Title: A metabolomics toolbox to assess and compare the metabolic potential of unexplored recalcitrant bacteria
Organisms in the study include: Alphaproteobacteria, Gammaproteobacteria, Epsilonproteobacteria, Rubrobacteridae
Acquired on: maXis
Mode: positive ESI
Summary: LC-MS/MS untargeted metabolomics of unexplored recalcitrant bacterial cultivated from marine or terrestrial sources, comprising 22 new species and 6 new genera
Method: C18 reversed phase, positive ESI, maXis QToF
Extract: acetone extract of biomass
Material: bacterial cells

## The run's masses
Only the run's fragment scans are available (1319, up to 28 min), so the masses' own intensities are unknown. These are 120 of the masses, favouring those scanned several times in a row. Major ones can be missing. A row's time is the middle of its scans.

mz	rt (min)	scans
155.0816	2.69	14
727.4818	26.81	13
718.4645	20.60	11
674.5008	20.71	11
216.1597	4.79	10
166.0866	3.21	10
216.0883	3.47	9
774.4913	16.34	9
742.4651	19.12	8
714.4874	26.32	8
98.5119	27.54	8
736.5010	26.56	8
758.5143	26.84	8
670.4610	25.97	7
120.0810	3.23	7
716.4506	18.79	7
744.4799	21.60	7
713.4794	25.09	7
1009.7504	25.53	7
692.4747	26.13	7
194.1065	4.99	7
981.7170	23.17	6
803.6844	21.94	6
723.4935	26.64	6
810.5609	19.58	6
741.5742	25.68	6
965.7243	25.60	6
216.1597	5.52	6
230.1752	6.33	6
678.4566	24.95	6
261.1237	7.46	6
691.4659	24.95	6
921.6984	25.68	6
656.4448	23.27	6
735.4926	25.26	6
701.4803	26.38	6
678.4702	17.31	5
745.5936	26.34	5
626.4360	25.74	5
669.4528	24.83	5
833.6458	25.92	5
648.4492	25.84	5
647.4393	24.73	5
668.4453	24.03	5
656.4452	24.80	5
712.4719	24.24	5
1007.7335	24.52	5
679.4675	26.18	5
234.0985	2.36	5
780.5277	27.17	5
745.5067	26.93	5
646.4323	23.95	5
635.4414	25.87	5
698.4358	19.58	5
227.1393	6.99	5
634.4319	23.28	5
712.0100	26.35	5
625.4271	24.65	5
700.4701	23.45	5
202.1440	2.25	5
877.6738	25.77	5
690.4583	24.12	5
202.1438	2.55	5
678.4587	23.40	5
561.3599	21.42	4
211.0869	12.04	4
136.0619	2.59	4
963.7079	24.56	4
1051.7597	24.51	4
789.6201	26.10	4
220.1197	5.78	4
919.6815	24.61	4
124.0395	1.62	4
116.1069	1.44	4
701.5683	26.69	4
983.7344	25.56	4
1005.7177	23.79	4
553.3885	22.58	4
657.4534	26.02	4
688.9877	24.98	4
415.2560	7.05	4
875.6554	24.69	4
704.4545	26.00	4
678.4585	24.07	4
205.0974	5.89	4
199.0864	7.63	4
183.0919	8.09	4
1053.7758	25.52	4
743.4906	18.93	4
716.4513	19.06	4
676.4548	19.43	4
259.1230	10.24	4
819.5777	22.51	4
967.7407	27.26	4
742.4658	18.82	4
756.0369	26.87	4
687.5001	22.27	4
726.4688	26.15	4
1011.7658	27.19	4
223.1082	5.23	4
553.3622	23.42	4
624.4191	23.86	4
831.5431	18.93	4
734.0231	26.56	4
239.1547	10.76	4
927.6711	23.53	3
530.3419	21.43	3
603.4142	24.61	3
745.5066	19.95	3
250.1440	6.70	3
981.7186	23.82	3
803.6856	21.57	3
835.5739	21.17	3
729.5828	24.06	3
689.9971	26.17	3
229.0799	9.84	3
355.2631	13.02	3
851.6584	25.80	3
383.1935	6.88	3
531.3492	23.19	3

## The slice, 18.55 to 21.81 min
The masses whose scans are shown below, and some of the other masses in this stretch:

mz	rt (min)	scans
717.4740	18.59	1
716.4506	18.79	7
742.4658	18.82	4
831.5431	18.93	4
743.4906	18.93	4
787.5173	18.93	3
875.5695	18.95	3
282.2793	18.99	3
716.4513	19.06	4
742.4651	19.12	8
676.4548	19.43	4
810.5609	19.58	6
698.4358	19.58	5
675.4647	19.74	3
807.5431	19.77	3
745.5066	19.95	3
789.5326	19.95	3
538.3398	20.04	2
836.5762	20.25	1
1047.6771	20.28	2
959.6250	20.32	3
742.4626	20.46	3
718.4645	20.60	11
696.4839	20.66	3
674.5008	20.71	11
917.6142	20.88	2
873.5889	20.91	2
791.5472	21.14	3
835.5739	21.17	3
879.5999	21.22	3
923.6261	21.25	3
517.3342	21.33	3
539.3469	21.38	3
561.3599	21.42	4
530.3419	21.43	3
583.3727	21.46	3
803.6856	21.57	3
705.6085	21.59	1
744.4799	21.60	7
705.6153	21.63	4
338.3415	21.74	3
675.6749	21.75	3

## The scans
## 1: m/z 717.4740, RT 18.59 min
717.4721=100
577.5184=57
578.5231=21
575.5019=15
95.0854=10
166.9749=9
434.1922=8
Ion formula probably C42H67N2NaO4P+. A better scan would help confirm this.

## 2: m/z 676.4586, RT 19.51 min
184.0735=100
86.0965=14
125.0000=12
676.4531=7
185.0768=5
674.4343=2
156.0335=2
Ion formula probably C35H67NO9P+.
Annotated peaks: 86.0965 = C5H12N+; 125.0000 = C2H6O4P+; 184.0735 = C5H15NO4P+; 676.4531 = C35H67NO9P+ precursor

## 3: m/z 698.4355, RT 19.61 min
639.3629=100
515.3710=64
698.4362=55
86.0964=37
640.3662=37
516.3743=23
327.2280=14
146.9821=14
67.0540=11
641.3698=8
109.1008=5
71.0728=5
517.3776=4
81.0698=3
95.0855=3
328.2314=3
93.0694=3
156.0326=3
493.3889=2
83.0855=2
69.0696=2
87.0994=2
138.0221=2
Ion formula probably C35H66NNaO9P+.
Annotated peaks: 67.0540 = C5H7+; 86.0964 = C5H12N+; 109.1008 = C8H13+; 146.9821 = C2H5NaO4P+; 639.3629 = C32H57NaO9P+; 698.4362 = C35H66NNaO9P+ precursor

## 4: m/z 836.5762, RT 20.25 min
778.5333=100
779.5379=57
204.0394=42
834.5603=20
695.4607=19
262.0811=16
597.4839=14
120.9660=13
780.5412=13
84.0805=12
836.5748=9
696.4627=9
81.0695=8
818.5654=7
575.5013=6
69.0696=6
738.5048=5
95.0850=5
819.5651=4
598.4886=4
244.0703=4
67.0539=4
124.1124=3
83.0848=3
Ion formula probably C45H84NNaO9P+.
Annotated peaks: 69.0696 = C5H9+; 81.0695 = C6H9+; 84.0805 = C5H10N+; 95.0850 = C7H11+; 204.0394 = C5H12NNaO4P+; 262.0811 = C8H18NNaO5P+; 695.4607 = C37H69NaO8P+; 778.5333 = C42H78NNaO8P+; 818.5654 = C45H82NNaO8P+; 836.5748 = C45H84NNaO9P+ precursor

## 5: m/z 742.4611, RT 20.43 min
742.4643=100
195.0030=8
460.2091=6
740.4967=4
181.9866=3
Likely formula C37H70NO10P ([M+Na]+, ion C37H70NNaO10P+). Class: Glycerophospholipids.
Chance of each structure for C37H70NO10P [M+Na]+: CCCCCCCCC=CCCCCCCCC(=O)OCC(O)COP(=O)(O)OCC(NC(=O)CCCCCCCCCCCC)C(=O)O 9%; CCCCCCCCCC=CCCCCCCCCCC(=O)OCC(O)COP(=O)(O)OCC(NC(=O)CCCCCCCCC)C(=O)O 5%; CCCCCCCCCC=CCCCCCCCC(=O)OCC(O)COP(=O)(O)OCC(NC(=O)CCCCCCCCCCC)C(=O)O 3%; other 83%
Annotated peaks: 195.0030 = C3H9NaO6P+; 742.4643 = C37H70NNaO10P+ precursor

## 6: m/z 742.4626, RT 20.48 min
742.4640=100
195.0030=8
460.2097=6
Likely formula C37H70NO10P ([M+Na]+, ion C37H70NNaO10P+). A better scan would help confirm this.
Chance of each structure for C37H70NO10P [M+Na]+: CCCCCCCCC=CCCCCCCCC(=O)OCC(O)COP(=O)(O)OCC(NC(=O)CCCCCCCCCCCC)C(=O)O 6%; CCCCCCCCCC=CCCCCCCCCCC(=O)OCC(O)COP(=O)(O)OCC(NC(=O)CCCCCCCCC)C(=O)O 3%; CCCCCCCCCC=CCCCCCCCC(=O)OCC(O)COP(=O)(O)OCC(NC(=O)CCCCCCCCCCC)C(=O)O 3%; other 88%
Annotated peaks: 195.0030 = C3H9NaO6P+; 742.4640 = C37H70NNaO10P+ precursor

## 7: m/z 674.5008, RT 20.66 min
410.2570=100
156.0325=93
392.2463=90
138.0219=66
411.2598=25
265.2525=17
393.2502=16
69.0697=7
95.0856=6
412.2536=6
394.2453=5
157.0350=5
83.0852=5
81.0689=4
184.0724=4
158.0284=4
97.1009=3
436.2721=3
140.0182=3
Small ions: 95.0856 C7H11+, 69.0697 C5H9+. No formula scored well. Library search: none.

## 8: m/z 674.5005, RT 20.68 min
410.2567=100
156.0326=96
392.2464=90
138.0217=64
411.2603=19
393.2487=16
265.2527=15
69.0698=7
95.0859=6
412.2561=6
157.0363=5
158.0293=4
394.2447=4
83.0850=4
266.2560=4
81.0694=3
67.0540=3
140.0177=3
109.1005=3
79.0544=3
Small ions: 95.0859 C7H11+, 69.0698 C5H9+. No formula scored well. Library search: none.

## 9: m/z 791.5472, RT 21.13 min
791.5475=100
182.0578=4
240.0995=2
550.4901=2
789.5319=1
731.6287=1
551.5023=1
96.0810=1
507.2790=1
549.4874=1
Ion formula probably C40H80NaO13+. This ion alone may not settle the call.
Annotated peaks: 182.0578 = C9H10O4+•; 240.0995 = C12H16O5+•; 507.2790 = C22H44NaO11+; 549.4874 = C33H66NaO4+; 791.5475 = C40H80NaO13+ precursor

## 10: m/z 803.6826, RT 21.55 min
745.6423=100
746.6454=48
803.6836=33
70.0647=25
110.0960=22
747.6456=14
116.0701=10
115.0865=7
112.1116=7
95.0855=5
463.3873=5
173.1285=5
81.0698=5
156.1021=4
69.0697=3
Small ions: 116.0701 C5H10NO2+, 115.0865 C5H11N2O+, 112.1116 C7H14N+, 110.0960 C7H12N+, 95.0855 C7H11+, 70.0647 C4H8N+. No formula scored well. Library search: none.

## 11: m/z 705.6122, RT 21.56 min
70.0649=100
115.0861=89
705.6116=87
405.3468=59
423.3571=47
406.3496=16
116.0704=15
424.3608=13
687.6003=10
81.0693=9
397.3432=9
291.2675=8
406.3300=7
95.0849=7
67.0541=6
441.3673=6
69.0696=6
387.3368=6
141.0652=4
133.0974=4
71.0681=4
Likely formula C43H80N2O5 ([M+H]+, ion C43H81N2O5+). Class: Carboxylic acids and derivatives.
Chance of each structure for C43H80N2O5 [M+H]+: CCCCCCCCC=CCCCCCCCC(=O)OC(CCCCCCCC=CCCCCCCCC)CC(=O)NC(CCCN)C(=O)O (in silico) 16%; other 84%
Annotated peaks: 67.0541 = C5H7+; 69.0696 = C5H9+; 70.0649 = C4H8N+; 81.0693 = C6H9+; 95.0849 = C7H11+; 115.0861 = C5H11N2O+; 116.0704 = C5H10NO2+; 133.0974 = C5H13N2O2+; 141.0652 = C6H9N2O2+; 291.2675 = C20H35O+; 387.3368 = C25H43N2O+; 397.3432 = C23H45N2O3+; 405.3468 = C25H45N2O2+; 406.3300 = C25H44NO3+; 423.3571 = C25H47N2O3+; 441.3673 = C25H49N2O4+; 687.6003 = C43H79N2O4+; 705.6116 = C43H81N2O5+ precursor

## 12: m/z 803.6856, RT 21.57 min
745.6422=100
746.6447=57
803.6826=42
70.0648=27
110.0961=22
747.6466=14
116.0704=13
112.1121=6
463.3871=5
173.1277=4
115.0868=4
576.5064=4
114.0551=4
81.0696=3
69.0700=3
Small ions: 116.0704 C5H10NO2+, 112.1121 C7H14N+, 110.0961 C7H12N+, 70.0648 C4H8N+. No formula scored well. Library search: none.

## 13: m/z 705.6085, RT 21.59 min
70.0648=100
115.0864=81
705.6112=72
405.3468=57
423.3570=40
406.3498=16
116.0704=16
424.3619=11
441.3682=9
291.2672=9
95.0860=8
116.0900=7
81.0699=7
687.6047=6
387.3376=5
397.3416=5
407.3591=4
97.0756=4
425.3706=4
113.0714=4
Small ions: 116.0704 C5H10NO2+, 115.0864 C5H11N2O+, 95.0860 C7H11+, 81.0699 C6H9+, 70.0648 C4H8N+. No formula scored well. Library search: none.

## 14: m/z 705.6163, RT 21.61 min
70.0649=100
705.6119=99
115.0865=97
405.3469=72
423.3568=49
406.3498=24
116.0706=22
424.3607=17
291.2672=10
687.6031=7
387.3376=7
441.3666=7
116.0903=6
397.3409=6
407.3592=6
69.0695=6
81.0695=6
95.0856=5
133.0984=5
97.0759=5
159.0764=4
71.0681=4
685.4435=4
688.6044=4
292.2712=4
Likely formula C43H80N2O5 ([M+H]+, ion C43H81N2O5+).
Chance of each structure for C43H80N2O5 [M+H]+: CCCCCCCCC=CCCCCCCCC(=O)OC(CCCCCCCC=CCCCCCCCC)CC(=O)NC(CCCN)C(=O)O (in silico) 16%; other 84%
Annotated peaks: 69.0695 = C5H9+; 70.0649 = C4H8N+; 81.0695 = C6H9+; 95.0856 = C7H11+; 97.0759 = C5H9N2+; 115.0865 = C5H11N2O+; 116.0706 = C5H10NO2+; 159.0764 = C6H11N2O3+; 291.2672 = C20H35O+; 387.3376 = C25H43N2O+; 397.3409 = C23H45N2O3+; 405.3469 = C25H45N2O2+; 423.3568 = C25H47N2O3+; 441.3666 = C25H49N2O4+; 687.6031 = C43H79N2O4+; 705.6119 = C43H81N2O5+ precursor

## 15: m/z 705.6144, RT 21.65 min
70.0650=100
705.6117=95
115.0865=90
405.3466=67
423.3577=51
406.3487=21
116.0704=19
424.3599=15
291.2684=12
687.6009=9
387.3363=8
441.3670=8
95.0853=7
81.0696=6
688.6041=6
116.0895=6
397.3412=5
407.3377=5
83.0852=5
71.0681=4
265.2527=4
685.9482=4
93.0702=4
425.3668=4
Likely formula C43H80N2O5 ([M+H]+, ion C43H81N2O5+).
Chance of each structure for C43H80N2O5 [M+H]+: CCCCCCCCC=CCCCCCCCC(=O)OC(CCCCCCCC=CCCCCCCCC)CC(=O)NC(CCCN)C(=O)O (in silico) 16%; other 84%
Annotated peaks: 70.0650 = C4H8N+; 81.0696 = C6H9+; 83.0852 = C6H11+; 95.0853 = C7H11+; 115.0865 = C5H11N2O+; 116.0704 = C5H10NO2+; 265.2527 = C18H33O+; 291.2684 = C20H35O+; 387.3363 = C25H43N2O+; 397.3412 = C23H45N2O3+; 405.3466 = C25H45N2O2+; 423.3577 = C25H47N2O3+; 441.3670 = C25H49N2O4+; 687.6009 = C43H79N2O4+; 705.6117 = C43H81N2O5+ precursor

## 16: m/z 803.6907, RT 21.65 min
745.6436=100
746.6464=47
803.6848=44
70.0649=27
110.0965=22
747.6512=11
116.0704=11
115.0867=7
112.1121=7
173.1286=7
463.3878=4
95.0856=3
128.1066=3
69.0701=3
Small ions: 116.0704 C5H10NO2+, 115.0867 C5H11N2O+, 112.1121 C7H14N+, 110.0965 C7H12N+, 70.0649 C4H8N+. No formula scored well. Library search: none.

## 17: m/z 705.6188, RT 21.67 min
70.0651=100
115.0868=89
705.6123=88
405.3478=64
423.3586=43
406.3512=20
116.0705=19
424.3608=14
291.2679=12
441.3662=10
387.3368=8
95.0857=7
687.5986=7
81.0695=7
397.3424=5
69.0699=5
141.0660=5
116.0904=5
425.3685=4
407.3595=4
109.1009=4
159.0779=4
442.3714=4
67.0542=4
Likely formula C43H80N2O5 ([M+H]+, ion C43H81N2O5+). Class: Carboxylic acids and derivatives.
Chance of each structure for C43H80N2O5 [M+H]+: CCCCCCCCC=CCCCCCCCC(=O)OC(CCCCCCCC=CCCCCCCCC)CC(=O)NC(CCCN)C(=O)O (in silico) 16%; other 84%
Annotated peaks: 69.0699 = C5H9+; 70.0651 = C4H8N+; 81.0695 = C6H9+; 95.0857 = C7H11+; 115.0868 = C5H11N2O+; 116.0705 = C5H10NO2+; 141.0660 = C6H9N2O2+; 291.2679 = C20H35O+; 387.3368 = C25H43N2O+; 397.3424 = C23H45N2O3+; 405.3478 = C25H45N2O2+; 423.3586 = C25H47N2O3+; 705.6123 = C43H81N2O5+ precursor

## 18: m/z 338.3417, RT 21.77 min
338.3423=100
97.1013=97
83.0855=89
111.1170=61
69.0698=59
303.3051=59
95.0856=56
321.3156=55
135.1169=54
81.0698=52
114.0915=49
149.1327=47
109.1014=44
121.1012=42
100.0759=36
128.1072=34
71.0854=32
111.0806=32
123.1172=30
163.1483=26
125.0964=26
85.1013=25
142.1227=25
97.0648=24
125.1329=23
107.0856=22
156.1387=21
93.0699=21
[M+H]+ of FA 22:1 amide, C22H43NO; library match, given at the level the spectrum supports.
Annotated peaks: 69.0698 = C5H9+; 71.0854 = C5H11+; 81.0698 = C6H9+; 83.0855 = C6H11+; 85.1013 = C6H13+; 93.0699 = C7H9+; 95.0856 = C7H11+; 97.0648 = C6H9O+; 97.1013 = C7H13+; 100.0759 = C5H10NO+; 107.0856 = C8H11+; 109.1014 = C8H13+; 111.0806 = C7H11O+; 111.1170 = C8H15+; 114.0915 = C6H12NO+; 121.1012 = C9H13+; 123.1172 = C9H15+; 125.0964 = C8H13O+; 125.1329 = C9H17+; 128.1072 = C7H14NO+; 135.1169 = C10H15+; 142.1227 = C8H16NO+; 149.1327 = C11H17+; 156.1387 = C9H18NO+; 163.1483 = C12H19+; 303.3051 = C22H39+; 321.3156 = C22H41O+; 338.3423 = C22H44NO+ precursor

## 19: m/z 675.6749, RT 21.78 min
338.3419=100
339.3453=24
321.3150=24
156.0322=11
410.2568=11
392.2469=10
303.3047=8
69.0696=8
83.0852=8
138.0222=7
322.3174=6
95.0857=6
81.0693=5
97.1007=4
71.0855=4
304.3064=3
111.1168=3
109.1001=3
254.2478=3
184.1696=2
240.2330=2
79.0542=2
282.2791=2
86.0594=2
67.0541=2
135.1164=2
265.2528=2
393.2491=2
Appears at about the same time as scan 18, and the two masses fit one molecule, C22H43NO, as [M+H]+ there and [2M+H]+ here. From this scan alone: The ion at 338.3419 would be the monomer if this is a proton-bound dimer. Small ions: 95.0857 C7H11+, 83.0852 C6H11+, 81.0693 C6H9+, 69.0696 C5H9+. Ranked ion formulas (unconfirmed): C44H87N2O2+, score 0.14. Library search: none.

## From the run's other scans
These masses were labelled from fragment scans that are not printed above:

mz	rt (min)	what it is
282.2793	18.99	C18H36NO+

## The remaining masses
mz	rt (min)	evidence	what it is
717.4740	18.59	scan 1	tentatively C42H67N2NaO4P+
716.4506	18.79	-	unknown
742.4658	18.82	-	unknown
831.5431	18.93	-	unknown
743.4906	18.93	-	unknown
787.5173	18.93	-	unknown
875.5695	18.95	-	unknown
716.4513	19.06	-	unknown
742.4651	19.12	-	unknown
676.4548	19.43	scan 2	tentatively C35H67NO9P+
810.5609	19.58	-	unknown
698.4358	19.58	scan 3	tentatively C35H66NNaO9P+
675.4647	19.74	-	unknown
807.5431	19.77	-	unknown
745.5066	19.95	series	probably an ethoxylated polymer, in a series with steps of C2H4O
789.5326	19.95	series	probably an ethoxylated polymer, in a series with steps of C2H4O
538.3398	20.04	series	probably an ethoxylated polymer, in a series with steps of C2H4O
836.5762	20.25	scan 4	tentatively C45H84NNaO9P+
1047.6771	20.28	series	probably an ethoxylated polymer, in a series with steps of C2H4O
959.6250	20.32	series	probably an ethoxylated polymer, in a series with steps of C2H4O
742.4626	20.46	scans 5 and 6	probably C37H70NO10P [M+Na]+
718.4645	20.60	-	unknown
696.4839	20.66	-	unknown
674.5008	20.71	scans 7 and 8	unknown
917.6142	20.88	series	probably an ethoxylated polymer, in a series with steps of C2H4O
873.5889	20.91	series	probably an ethoxylated polymer, in a series with steps of C2H4O
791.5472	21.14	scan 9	tentatively C40H80NaO13+, in a PEG-type series, so probably a contaminant
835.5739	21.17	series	probably an ethoxylated polymer, in a series with steps of C2H4O
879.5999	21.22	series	probably an ethoxylated polymer, in a series with steps of C2H4O
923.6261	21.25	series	probably an ethoxylated polymer, in a series with steps of C2H4O
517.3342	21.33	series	probably an ethoxylated polymer, in a series with steps of C2H4O
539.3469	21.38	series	probably an ethoxylated polymer, in a series with steps of C2H4O
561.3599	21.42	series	probably an ethoxylated polymer, in a series with steps of C2H4O
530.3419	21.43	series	probably an ethoxylated polymer, in a series with steps of C2H4O
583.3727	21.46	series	probably an ethoxylated polymer, in a series with steps of C2H4O
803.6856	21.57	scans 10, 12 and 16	unknown
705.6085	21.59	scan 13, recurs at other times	unknown (perhaps background, or a peak's tail)
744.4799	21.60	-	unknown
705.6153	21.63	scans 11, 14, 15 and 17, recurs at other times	probably C43H80N2O5 [M+H]+ (perhaps background, or a peak's tail)
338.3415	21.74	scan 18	putatively FA 22:1 amide, C22H43NO [M+H]+, usually a lab contaminant
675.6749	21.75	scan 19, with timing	probably [2M+H]+ of the molecule that gives 338.3415 (putatively FA 22:1 amide), usually a lab contaminant

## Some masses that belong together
- At 21.74 min, 2 masses probably come from one molecule, putatively FA 22:1 amide (C22H43NO), usually a lab contaminant: 338.3415 [M+H]+ and 675.6749 [2M+H]+.